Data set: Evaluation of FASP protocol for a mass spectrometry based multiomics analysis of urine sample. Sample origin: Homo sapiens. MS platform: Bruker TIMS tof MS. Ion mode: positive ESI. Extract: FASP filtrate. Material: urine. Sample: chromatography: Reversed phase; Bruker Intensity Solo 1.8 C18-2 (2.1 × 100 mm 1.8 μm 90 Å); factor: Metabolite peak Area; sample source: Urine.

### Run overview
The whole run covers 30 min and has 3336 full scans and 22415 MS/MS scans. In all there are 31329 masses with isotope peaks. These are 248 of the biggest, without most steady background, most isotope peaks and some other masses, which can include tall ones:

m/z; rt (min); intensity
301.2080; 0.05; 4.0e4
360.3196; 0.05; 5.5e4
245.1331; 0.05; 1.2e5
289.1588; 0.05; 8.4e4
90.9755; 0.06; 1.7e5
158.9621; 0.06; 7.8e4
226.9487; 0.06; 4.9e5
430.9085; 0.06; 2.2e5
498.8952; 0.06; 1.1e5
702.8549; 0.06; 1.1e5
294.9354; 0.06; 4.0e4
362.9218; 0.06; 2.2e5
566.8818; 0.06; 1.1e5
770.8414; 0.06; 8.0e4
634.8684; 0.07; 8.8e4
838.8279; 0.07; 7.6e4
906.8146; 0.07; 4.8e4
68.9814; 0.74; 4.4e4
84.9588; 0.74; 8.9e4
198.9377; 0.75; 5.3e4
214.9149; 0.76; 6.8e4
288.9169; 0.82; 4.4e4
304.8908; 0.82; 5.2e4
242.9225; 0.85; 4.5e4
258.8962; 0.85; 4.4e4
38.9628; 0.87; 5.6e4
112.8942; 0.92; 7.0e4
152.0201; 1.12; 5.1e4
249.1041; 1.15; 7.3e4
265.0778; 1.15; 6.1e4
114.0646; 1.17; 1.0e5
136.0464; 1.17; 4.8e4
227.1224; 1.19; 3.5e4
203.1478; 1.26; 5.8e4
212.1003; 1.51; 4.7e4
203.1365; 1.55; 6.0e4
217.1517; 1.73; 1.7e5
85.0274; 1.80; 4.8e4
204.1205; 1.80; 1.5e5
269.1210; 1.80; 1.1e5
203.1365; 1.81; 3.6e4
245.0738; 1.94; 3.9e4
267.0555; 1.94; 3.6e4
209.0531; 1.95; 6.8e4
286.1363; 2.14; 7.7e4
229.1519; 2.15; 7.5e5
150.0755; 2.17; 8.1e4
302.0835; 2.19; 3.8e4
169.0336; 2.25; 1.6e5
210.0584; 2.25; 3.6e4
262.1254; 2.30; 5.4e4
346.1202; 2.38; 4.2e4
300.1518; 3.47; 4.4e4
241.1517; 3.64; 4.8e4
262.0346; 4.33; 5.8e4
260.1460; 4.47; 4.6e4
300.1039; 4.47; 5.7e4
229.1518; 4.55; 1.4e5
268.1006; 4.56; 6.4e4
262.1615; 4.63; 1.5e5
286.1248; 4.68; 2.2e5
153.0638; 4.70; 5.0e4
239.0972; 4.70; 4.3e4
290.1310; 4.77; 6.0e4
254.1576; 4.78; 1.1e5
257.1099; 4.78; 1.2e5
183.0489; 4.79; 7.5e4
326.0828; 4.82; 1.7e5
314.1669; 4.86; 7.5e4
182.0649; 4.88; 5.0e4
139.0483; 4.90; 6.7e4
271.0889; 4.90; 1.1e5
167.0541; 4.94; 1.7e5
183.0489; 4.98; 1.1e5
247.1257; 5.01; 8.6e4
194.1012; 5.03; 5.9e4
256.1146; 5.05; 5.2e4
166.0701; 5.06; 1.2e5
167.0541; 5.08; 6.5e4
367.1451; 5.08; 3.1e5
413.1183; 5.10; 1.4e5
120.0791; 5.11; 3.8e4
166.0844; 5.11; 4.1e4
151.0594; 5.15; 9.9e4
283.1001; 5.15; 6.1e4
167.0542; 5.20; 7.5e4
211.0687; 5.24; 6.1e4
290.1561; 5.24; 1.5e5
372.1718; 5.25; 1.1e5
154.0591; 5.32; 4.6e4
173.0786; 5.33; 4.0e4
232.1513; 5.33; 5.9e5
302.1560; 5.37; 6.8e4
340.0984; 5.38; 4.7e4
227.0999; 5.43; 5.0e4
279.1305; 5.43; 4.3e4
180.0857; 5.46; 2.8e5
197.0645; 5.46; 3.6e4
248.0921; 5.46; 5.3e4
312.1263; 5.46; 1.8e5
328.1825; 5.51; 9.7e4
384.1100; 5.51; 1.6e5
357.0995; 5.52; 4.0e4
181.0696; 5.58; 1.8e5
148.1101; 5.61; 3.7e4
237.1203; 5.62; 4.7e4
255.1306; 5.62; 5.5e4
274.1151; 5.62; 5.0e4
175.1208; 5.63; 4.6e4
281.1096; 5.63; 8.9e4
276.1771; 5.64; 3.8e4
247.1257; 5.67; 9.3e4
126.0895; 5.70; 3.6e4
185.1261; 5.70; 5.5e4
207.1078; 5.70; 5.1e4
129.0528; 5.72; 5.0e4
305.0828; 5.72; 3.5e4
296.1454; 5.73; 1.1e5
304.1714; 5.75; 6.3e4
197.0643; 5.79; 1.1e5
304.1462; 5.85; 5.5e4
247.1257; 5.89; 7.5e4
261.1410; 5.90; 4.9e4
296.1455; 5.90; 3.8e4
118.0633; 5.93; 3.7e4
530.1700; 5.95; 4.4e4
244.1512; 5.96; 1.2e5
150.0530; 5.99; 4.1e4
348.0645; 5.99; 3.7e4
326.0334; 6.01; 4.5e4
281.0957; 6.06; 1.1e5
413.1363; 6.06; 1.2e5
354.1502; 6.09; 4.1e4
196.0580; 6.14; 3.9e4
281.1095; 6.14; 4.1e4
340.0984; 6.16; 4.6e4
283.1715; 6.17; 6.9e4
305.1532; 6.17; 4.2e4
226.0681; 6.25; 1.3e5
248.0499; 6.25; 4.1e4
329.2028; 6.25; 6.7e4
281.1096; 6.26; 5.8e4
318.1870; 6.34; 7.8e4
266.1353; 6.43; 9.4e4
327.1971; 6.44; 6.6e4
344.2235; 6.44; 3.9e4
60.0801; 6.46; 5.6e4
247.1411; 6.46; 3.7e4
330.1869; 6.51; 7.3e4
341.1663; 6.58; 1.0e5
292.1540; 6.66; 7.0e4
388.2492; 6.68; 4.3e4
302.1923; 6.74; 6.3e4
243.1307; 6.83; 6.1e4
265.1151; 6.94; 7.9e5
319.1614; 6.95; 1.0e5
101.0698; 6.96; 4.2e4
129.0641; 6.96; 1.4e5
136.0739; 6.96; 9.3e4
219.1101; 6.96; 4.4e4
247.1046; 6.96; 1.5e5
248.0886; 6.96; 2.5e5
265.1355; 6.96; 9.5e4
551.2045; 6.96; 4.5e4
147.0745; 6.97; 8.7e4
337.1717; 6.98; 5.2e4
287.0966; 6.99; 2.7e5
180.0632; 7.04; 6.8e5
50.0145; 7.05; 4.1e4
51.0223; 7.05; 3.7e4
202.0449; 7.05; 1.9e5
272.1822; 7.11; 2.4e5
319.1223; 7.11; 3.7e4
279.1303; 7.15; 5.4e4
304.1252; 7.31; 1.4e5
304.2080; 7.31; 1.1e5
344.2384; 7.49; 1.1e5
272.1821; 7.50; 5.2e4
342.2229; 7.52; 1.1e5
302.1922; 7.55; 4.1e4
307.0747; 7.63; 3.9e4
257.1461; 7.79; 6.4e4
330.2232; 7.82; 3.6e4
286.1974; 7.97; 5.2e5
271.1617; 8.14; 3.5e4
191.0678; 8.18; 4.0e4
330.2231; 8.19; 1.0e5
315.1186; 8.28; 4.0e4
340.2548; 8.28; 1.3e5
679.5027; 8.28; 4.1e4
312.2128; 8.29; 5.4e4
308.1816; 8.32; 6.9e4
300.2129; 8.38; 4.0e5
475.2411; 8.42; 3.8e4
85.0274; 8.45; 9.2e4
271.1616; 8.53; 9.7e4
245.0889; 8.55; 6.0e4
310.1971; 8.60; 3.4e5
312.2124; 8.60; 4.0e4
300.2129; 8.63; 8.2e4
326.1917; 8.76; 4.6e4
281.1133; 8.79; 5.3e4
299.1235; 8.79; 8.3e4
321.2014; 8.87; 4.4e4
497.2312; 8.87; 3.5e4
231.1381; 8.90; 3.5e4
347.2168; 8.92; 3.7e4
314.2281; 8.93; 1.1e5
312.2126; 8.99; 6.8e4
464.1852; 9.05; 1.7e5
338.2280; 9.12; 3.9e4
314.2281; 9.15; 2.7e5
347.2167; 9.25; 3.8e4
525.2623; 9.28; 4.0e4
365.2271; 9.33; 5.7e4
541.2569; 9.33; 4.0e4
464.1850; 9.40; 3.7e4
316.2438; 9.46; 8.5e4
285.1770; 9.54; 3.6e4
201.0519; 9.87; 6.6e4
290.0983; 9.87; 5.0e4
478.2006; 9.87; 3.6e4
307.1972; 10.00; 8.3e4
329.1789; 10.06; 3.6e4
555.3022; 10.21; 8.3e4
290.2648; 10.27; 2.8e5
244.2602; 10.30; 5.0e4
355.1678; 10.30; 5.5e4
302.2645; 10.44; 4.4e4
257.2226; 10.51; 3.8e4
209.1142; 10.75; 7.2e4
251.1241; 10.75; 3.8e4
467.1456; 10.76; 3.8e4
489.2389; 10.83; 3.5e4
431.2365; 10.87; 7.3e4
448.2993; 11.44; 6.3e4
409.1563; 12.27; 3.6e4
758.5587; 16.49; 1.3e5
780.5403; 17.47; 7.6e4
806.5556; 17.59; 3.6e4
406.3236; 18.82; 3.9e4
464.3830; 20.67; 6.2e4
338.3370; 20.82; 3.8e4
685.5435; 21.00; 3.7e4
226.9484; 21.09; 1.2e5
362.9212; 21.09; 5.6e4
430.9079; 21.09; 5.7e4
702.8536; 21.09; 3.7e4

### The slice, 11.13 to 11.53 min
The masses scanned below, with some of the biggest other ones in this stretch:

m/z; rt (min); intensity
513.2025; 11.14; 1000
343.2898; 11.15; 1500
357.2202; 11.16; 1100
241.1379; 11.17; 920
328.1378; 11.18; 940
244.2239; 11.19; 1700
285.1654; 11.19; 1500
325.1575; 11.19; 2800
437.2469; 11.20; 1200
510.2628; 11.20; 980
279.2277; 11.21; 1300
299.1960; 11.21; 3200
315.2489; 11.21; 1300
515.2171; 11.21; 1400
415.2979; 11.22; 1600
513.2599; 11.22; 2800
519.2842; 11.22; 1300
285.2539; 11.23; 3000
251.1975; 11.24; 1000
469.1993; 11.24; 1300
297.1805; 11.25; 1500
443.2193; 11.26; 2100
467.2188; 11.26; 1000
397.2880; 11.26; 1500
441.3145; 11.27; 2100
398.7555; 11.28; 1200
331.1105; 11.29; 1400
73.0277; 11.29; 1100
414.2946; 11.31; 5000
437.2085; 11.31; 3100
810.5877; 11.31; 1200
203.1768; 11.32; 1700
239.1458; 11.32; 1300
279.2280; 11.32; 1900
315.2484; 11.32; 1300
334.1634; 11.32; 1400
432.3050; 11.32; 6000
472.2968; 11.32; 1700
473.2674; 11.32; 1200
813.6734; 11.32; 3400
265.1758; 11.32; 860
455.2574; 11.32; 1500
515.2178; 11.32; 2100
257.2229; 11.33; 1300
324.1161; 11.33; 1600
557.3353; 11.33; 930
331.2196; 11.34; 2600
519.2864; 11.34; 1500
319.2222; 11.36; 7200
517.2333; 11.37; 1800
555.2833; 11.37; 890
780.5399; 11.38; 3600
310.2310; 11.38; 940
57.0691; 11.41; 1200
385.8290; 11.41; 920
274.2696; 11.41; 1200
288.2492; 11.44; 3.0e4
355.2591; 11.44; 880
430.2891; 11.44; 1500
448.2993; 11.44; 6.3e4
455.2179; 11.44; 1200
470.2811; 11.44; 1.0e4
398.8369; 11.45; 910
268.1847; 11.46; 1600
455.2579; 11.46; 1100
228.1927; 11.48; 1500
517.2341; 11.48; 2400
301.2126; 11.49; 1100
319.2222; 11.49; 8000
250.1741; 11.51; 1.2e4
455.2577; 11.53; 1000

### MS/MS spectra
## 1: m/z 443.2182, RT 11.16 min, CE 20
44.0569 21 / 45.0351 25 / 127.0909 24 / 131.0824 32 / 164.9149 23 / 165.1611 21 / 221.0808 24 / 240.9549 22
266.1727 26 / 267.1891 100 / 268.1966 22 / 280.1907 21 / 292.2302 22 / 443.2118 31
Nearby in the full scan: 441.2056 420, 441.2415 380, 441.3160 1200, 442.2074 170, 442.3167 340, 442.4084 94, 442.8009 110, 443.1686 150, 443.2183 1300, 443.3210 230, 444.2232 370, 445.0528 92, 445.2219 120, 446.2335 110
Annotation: Neutral losses: C6H8O6 to 267.1891. Low-mass fragments fit 45.0351 C2H5O+. Formula: undetermined. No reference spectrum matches.

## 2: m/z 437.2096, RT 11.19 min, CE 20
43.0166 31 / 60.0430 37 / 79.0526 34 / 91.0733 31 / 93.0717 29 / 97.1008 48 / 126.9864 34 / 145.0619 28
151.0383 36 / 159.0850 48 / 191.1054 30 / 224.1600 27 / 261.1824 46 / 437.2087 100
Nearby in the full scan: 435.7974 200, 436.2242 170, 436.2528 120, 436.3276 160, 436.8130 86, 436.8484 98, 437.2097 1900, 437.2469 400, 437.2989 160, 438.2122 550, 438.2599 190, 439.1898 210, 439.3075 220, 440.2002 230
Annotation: Neutral losses: C6H8O6 to 261.1824. Low-mass fragments fit 97.1008 C7H13+, 91.0733 C4H11O2+, 60.0430 C2H6NO+, 43.0166 C2H3O+. Formula: undetermined. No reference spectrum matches.

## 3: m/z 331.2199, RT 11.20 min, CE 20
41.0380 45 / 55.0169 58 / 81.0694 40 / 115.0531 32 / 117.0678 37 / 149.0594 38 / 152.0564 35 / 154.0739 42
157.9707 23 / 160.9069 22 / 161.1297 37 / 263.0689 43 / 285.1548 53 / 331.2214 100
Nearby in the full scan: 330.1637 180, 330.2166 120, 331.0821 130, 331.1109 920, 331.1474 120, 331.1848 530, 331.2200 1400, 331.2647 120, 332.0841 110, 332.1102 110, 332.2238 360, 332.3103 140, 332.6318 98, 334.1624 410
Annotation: Low-mass fragments fit 55.0169 C3H3O+, 41.0380 C3H5+. Candidate ion formulas, none certain: C16H31N2O5+ 0.35. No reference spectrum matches. The spectrum may be mixed.

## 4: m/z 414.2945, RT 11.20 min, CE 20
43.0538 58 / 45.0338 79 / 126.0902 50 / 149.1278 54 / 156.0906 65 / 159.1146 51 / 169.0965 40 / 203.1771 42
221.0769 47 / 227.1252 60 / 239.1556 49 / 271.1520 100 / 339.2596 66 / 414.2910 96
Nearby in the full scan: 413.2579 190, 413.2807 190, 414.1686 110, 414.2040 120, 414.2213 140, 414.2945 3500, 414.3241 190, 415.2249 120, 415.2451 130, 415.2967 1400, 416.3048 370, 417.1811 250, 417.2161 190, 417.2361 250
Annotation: Low-mass fragments fit 45.0338 C2H5O+, 43.0538 C3H7+. Candidate ion formulas, none certain: C21H40N3O5+ 0.18. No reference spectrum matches.

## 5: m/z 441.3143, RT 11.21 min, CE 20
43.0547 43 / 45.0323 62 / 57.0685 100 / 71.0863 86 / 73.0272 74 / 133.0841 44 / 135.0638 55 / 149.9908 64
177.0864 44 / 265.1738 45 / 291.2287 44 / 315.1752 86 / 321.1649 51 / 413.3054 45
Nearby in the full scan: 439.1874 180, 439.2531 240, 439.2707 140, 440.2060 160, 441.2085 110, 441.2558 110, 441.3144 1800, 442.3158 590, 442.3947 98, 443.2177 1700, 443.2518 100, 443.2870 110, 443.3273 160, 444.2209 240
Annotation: Low-mass fragments fit 73.0272 C3H5O2+, 71.0863 C5H11+, 57.0685 C4H9+, 45.0323 C2H5O+, 43.0547 C3H7+. Formula: undetermined. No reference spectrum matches.

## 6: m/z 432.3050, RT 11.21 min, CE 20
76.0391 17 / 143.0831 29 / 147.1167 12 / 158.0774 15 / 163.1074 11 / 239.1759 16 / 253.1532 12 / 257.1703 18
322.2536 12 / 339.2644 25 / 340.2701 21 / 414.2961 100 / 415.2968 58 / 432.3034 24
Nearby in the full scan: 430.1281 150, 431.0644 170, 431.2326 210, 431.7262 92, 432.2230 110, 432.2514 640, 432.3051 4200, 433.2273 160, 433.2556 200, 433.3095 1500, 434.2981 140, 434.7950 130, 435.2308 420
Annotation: Tentative composition C26H42NO4+.
Fragment ions:
  76.0391 C2H6NO2+
  143.0831 C11H11+
  147.1167 C11H15+
  239.1759 C18H23+
  322.2536 C23H32N+
  339.2644 C24H35O+ (C2H7NO3 lost)
  414.2961 C26H40NO3+ (H2O lost)

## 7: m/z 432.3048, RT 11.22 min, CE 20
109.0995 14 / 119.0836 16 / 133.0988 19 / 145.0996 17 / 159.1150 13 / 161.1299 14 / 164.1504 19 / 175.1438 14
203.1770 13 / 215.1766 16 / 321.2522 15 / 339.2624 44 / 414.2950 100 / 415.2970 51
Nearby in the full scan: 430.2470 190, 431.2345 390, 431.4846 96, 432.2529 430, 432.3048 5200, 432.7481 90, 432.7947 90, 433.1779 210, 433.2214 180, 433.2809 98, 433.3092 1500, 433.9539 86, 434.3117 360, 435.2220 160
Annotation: Tentative composition C26H42NO4+.
Fragment ions:
  109.0995 C8H13+
  119.0836 C9H11+
  133.0988 C10H13+
  145.0996 C11H13+
  159.1150 C12H15+
  161.1299 C12H17+
  203.1770 C15H23+
  215.1766 C16H23+
  414.2950 C26H40NO3+ (H2O lost)

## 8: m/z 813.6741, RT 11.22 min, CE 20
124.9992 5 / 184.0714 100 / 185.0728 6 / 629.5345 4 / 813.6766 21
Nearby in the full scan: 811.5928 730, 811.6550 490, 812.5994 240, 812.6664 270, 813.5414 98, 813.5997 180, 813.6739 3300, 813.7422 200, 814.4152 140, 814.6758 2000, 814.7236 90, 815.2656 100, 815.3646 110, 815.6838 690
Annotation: Lipid SM 42:2;O2 (C47H93N2O6P, [M+H]+); chains and positions are not fixed. This scan alone may not settle the call.
Fragment ions:
  184.0714 C5H15NO4P+
  629.5345 C36H74N2O4P+
  813.6766 C47H94N2O6P+ precursor

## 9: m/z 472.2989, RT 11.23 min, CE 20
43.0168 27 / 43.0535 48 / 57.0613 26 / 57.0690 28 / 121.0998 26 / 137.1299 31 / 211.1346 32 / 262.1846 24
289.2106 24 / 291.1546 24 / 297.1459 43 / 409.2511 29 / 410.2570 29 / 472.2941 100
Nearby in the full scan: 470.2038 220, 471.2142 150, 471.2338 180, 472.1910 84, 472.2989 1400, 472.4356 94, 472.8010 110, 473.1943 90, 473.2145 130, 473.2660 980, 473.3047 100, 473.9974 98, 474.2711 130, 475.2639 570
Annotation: Low-mass fragments fit 57.0690 C4H9+, 43.0535 C3H7+, 43.0168 C2H3O+. Candidate ion formulas, none certain: C23H42N3O7+ 0.14. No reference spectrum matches.

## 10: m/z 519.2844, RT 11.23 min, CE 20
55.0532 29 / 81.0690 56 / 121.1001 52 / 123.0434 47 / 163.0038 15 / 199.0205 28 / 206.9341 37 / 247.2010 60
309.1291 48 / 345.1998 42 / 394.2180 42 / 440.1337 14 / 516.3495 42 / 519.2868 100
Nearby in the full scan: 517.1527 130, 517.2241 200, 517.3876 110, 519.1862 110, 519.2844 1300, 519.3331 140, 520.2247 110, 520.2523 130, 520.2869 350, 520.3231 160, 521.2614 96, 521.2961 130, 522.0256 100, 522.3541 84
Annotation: Tentative composition C27H44NaO8+. This scan alone may not settle the call.
Fragment ions:
  55.0532 C4H7+
  81.0690 C6H9+
  123.0434 C7H7O2+
  247.2010 C15H28NaO+
  345.1998 C19H30NaO4+
  519.2868 C27H44NaO8+ precursor

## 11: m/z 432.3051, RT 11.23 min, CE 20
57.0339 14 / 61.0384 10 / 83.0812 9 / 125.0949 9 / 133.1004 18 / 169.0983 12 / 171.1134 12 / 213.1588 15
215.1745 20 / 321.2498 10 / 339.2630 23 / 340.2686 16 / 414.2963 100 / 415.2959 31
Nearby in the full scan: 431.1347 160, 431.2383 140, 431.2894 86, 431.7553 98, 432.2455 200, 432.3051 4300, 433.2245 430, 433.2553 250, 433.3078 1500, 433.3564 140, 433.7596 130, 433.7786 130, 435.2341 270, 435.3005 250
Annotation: Tentative composition C26H42NO4+.
Fragment ions:
  57.0339 C3H5O+
  125.0949 C8H13O+
  133.1004 C10H13+
  169.0983 C13H13+
  339.2630 C24H35O+ (C2H7NO3 lost)
  414.2963 C26H40NO3+ (H2O lost)

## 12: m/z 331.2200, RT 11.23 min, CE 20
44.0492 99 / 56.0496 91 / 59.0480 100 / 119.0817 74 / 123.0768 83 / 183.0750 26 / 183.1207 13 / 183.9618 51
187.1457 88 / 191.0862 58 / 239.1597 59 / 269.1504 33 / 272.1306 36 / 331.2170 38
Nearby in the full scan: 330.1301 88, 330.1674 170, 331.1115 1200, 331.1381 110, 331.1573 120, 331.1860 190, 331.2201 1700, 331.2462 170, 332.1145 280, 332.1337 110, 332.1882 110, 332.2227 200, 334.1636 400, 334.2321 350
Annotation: Low-mass fragments fit 59.0480 C3H7O+, 56.0496 C3H6N+, 44.0492 C2H6N+. Candidate ion formulas, none certain: C16H31N2O5+ 0.26. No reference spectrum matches. The spectrum may be mixed.

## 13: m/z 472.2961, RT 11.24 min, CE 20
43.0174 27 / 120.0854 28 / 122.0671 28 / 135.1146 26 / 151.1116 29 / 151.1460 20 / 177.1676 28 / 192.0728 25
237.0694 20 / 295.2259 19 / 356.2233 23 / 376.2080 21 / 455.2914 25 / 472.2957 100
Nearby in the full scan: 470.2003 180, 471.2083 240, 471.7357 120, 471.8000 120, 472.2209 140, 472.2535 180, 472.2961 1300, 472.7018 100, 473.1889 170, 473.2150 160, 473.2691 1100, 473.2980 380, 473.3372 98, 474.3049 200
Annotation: Low-mass fragments fit 43.0174 C2H3O+. Formula: undetermined. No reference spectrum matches.

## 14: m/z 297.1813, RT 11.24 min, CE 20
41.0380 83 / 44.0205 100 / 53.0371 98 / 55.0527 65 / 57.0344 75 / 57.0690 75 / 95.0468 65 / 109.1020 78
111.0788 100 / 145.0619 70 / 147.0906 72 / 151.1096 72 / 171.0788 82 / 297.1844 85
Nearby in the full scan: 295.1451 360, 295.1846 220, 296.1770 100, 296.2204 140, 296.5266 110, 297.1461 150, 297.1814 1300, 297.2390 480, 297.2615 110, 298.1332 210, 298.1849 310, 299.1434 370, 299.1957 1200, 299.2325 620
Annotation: Tentative composition C20H25O2+. This scan alone may not settle the call.
Fragment ions:
  41.0380 C3H5+
  53.0371 C4H5+
  55.0527 C4H7+
  57.0344 C3H5O+
  57.0690 C4H9+
  95.0468 C6H7O+
  109.1020 C8H13+
  111.0788 C7H11O+
  151.1096 C10H15O+
  171.0788 C12H11O+
  297.1844 C20H25O2+ precursor

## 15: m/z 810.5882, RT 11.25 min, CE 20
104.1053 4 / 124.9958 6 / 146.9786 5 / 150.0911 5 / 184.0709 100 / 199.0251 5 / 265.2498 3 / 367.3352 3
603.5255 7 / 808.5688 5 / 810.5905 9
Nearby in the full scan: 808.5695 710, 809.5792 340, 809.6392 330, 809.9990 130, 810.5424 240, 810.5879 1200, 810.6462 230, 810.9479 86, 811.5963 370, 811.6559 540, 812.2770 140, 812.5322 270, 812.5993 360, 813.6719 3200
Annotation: Ion C46H85NO8P+, likely [M+H]+ of C46H84NO8P; structure open. Likely class: Glycerophospholipids.
Fragment ions:
  150.0911 C9H12NO+
  184.0709 C5H15NO4P+
  810.5905 C46H85NO8P+ precursor

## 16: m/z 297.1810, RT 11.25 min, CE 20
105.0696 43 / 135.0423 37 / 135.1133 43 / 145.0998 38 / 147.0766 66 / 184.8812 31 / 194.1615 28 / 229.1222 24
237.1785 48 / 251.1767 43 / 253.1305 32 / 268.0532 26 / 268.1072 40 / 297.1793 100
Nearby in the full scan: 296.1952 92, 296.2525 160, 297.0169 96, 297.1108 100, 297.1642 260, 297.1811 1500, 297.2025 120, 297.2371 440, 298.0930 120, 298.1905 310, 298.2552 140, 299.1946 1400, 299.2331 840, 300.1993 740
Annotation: Neutral losses: CH2O2 to 251.1767. Candidate ion formulas, none certain: C15H25N2O4+ 0.38. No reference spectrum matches.

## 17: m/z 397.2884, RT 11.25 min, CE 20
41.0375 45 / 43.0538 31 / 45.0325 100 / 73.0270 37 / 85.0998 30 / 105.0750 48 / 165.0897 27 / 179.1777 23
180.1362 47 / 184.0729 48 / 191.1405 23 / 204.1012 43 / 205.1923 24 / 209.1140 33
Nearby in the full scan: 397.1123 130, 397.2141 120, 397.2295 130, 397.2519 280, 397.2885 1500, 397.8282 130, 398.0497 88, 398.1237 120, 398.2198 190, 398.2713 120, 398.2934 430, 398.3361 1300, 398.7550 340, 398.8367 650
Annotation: Low-mass fragments fit 85.0998 C6H13+, 73.0270 C3H5O2+, 45.0325 C2H5O+, 43.0538 C3H7+, 41.0375 C3H5+. Formula: undetermined. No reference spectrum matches.

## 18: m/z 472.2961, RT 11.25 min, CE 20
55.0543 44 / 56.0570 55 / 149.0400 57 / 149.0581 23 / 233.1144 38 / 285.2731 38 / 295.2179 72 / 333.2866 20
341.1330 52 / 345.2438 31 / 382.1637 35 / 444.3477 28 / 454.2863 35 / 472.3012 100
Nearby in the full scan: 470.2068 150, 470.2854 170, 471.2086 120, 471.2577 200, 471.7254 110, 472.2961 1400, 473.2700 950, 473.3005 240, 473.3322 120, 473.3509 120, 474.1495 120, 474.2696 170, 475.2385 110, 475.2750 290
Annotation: Neutral losses: H2O to 454.2863. Low-mass fragments fit 55.0543 C4H7+. Formula: undetermined. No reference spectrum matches.

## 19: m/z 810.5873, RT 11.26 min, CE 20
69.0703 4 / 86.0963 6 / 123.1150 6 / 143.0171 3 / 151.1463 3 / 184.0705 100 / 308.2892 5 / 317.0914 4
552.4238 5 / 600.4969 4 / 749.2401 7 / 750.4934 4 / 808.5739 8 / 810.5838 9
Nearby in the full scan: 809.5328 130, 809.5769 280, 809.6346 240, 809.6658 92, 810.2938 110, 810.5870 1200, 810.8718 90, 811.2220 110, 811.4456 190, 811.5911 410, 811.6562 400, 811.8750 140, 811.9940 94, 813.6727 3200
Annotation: A weak lead: PC 38:4, C46H84NO8P, [M+H]+.
Fragment ions:
  69.0703 C5H9+
  86.0963 C5H12N+
  123.1150 C9H15+
  184.0705 C5H15NO4P+
  600.4969 C38H66NO4+

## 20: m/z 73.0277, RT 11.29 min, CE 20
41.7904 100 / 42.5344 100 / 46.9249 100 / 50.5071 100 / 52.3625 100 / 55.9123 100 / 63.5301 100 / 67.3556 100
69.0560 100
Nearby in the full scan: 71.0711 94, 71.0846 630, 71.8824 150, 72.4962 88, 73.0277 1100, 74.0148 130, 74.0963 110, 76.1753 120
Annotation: Tentative composition C3H5O2+. Much of the strong signal is not assigned to this ion.

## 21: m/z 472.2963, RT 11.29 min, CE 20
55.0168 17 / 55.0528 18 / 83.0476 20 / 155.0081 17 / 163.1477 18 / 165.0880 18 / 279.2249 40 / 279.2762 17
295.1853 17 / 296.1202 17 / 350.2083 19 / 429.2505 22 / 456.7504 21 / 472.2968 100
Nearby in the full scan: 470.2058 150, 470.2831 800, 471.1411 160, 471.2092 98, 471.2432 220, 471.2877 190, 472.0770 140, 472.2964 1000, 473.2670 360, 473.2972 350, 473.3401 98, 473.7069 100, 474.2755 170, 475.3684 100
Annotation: Low-mass fragments fit 55.0528 C4H7+, 55.0168 C3H3O+. Formula: undetermined. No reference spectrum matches.

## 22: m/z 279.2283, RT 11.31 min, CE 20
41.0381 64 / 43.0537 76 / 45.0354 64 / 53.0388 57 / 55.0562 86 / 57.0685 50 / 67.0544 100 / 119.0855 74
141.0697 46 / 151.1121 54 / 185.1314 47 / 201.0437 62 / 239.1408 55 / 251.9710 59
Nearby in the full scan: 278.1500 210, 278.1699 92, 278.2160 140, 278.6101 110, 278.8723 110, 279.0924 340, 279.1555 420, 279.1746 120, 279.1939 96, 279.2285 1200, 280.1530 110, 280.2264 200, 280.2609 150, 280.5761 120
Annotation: Tentative composition C18H31O2+. This scan alone may not settle the call. The spectrum may be mixed.
Fragment ions:
  41.0381 C3H5+
  43.0537 C3H7+
  53.0388 C4H5+
  57.0685 C4H9+
  67.0544 C5H7+
  119.0855 C9H11+
  151.1121 C10H15O+

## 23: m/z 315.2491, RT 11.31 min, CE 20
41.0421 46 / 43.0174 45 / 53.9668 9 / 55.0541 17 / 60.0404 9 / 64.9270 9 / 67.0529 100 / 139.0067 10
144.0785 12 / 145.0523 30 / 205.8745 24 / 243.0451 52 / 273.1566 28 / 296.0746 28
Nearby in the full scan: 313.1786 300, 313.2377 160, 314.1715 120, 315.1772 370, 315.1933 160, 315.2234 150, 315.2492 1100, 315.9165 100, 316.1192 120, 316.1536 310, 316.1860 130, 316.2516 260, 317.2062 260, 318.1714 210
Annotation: Tentative composition C18H35O4+. This scan alone may not settle the call. Much of the strong signal is not assigned to this ion. The spectrum may be mixed.

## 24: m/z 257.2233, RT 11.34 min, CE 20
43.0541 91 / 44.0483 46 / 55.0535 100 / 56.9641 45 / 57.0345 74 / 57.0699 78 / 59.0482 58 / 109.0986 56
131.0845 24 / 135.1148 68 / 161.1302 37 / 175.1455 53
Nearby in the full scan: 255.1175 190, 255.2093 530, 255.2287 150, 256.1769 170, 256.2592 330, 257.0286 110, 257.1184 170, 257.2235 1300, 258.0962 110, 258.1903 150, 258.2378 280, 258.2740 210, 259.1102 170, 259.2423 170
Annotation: Low-mass fragments fit 59.0482 C3H7O+, 57.0699 C4H9+, 57.0345 C3H5O+, 55.0535 C4H7+, 44.0483 C2H6N+, 43.0541 C3H7+. Candidate ion formulas, none certain: C14H29N2O2+ 0.10. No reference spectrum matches.

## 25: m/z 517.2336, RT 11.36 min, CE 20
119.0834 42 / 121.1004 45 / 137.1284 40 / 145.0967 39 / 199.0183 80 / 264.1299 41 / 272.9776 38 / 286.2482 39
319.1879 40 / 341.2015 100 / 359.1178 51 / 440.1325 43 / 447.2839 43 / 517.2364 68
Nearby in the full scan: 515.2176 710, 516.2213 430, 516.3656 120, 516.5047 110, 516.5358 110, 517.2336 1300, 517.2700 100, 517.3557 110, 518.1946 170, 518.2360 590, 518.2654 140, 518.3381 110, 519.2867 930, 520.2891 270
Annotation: Tentative composition C26H38NaO9+. This scan alone may not settle the call.
Fragment ions:
  121.1004 C9H13+
  517.2364 C26H38NaO9+ precursor

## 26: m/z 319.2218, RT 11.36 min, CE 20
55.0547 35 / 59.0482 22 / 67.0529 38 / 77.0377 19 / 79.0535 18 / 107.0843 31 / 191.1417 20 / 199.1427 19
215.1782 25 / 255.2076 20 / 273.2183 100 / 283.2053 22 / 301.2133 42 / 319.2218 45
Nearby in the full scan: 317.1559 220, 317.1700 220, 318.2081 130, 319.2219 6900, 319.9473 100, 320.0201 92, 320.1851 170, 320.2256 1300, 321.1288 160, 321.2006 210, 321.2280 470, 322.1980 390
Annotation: Composition C20H31O3+; not identified further. This scan alone may not settle the call.
Chance of each structure for C20H30O3 [M+H]+:
  Steviol, C=C1CC23CCC4C(C)(C(=O)O)CCCC4(C)C2CCC1(O)C3, p=18%
  something else, p=82%
Fragment ions:
  55.0547 C4H7+
  59.0482 C3H7O+
  67.0529 C5H7+
  77.0377 C6H5+
  79.0535 C6H7+
  107.0843 C8H11+
  191.1417 C13H19O+
  215.1782 C16H23+
  255.2076 C19H27+ (CH2O2 + H2O lost)
  273.2183 C19H29O+ (CH2O2 lost)
  283.2053 C20H27O+ (2 H2O lost)
  301.2133 C20H29O2+ (H2O lost)
  319.2218 C20H31O3+ precursor

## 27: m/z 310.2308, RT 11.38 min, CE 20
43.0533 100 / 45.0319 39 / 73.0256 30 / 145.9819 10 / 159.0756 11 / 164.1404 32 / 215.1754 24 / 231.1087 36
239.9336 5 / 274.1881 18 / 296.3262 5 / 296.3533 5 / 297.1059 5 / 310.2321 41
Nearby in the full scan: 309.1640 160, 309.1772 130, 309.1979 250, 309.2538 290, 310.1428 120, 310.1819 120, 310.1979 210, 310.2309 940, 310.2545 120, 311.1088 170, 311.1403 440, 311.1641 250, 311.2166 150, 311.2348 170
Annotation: Tentative composition C16H33NNaO3+. Another ion of the same compound would help confirm this.
Fragment ions:
  43.0533 C3H7+
  45.0319 C2H5O+
  164.1404 C9H19NNa+
  310.2321 C16H33NNaO3+ precursor

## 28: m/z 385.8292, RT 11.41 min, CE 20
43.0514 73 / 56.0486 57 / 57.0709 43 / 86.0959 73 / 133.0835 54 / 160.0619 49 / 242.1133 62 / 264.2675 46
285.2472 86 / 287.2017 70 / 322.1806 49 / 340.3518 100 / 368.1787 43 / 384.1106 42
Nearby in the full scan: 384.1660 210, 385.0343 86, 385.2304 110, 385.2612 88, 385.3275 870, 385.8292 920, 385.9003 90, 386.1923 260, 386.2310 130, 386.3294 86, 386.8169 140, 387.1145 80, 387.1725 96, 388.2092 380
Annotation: Low-mass fragments fit 86.0959 C5H12N+, 57.0709 C4H9+, 56.0486 C3H6N+. Formula: undetermined. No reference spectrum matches. The spectrum may be mixed.

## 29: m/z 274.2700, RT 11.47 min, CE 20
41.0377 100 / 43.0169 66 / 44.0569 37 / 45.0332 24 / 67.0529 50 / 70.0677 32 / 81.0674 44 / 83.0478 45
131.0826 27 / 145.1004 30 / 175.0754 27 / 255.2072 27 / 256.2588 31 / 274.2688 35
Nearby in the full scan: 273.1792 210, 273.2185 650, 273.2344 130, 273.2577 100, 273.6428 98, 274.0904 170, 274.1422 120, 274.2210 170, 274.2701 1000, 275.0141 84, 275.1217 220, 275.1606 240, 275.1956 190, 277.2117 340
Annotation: Composition C16H36NO2+; not identified further. This scan alone may not settle the call. The spectrum may be mixed.
Fragment ions:
  41.0377 C3H5+
  43.0169 C2H3O+
  45.0332 C2H5O+
  67.0529 C5H7+
  83.0478 C5H7O+

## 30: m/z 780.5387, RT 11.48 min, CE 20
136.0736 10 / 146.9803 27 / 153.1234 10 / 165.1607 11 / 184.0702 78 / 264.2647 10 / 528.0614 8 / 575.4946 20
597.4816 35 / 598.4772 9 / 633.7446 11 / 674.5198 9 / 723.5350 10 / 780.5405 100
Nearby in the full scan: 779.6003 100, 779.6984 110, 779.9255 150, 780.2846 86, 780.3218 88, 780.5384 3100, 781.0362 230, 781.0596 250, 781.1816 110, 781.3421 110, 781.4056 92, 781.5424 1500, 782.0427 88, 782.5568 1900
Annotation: Tentative composition C42H80NNaO8P+. Likely class: Glycerophospholipids. Another ion of the same compound would help confirm this.
Fragment ions:
  146.9803 C2H5NaO4P+
  153.1234 C8H18NaO+
  723.5350 C42H76O7P+
  780.5405 C42H80NNaO8P+ precursor

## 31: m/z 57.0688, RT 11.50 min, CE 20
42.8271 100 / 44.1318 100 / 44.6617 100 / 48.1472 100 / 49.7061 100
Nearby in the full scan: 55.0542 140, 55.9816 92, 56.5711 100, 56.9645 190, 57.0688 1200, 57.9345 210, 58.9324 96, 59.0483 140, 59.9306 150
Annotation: Tentative composition C4H9+. May be an in-source fragment. Much of the strong signal is not assigned to this ion.

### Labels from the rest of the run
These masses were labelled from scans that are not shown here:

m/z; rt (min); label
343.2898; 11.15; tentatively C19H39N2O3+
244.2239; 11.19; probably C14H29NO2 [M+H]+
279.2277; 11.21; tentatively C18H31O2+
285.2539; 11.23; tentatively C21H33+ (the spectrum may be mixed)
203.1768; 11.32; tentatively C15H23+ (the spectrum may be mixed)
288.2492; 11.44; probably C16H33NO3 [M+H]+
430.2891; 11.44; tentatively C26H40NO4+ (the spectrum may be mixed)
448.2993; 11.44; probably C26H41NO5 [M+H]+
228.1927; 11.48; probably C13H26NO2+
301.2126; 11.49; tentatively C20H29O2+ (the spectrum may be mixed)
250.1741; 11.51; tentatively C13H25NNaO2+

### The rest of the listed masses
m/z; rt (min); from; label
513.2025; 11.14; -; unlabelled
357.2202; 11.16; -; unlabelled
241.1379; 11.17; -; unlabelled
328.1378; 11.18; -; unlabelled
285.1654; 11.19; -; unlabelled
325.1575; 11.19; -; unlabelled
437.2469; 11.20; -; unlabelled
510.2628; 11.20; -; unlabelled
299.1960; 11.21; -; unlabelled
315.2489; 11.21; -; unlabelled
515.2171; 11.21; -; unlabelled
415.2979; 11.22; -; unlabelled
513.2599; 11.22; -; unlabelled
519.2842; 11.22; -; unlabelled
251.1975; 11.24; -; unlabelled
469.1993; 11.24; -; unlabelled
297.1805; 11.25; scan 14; tentatively C20H25O2+
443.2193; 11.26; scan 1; unlabelled
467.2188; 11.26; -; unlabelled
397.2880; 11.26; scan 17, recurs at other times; unlabelled (perhaps background, or a peak's tail)
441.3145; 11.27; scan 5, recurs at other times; unlabelled (perhaps background, or a peak's tail)
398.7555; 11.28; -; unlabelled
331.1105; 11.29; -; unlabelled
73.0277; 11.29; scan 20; tentatively C3H5O2+ (the spectrum may be mixed)
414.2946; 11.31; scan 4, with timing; probably an in-source fragment of the molecule that gives 432.3050 (tentatively C26H42NO4+)
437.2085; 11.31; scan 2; unlabelled
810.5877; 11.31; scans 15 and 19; tentatively PC 38:4, C46H84NO8P [M+H]+
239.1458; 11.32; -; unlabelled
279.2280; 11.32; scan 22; tentatively C18H31O2+ (the spectrum may be mixed)
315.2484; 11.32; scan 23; tentatively C18H35O4+ (the spectrum may be mixed)
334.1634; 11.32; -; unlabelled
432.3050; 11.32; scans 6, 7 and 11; tentatively C26H42NO4+
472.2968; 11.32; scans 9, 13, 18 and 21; unlabelled
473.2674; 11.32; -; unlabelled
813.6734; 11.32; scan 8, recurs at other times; likely SM 42:2;O2, C47H93N2O6P [M+H]+ (perhaps background, or a peak's tail)
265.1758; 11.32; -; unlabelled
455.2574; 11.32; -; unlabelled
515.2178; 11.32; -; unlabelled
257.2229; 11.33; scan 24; unlabelled
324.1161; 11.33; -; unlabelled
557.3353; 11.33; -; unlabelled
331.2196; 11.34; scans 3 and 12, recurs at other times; unlabelled (perhaps background, or a peak's tail)
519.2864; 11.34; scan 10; tentatively C27H44NaO8+
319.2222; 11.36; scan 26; probably C20H31O3+
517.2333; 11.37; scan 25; tentatively C26H38NaO9+
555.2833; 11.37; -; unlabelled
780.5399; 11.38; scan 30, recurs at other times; tentatively C42H80NNaO8P+ (perhaps background, or a peak's tail)
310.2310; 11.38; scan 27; tentatively C16H33NNaO3+
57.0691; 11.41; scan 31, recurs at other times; tentatively C4H9+ (the spectrum may be mixed) (perhaps background, or a peak's tail)
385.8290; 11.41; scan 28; unlabelled
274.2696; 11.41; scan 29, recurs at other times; probably C16H36NO2+ (the spectrum may be mixed) (perhaps background, or a peak's tail)
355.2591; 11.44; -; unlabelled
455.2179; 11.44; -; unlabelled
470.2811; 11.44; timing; probably [M+Na]+ of the molecule that gives 448.2993 (C26H41NO5)
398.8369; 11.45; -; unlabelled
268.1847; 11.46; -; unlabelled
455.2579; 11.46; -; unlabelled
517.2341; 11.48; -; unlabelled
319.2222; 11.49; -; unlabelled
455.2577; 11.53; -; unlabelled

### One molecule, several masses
- At 11.44 min, 2 masses probably come from one molecule, C26H41NO5: 448.2993 [M+H]+ and 470.2811 [M+Na]+.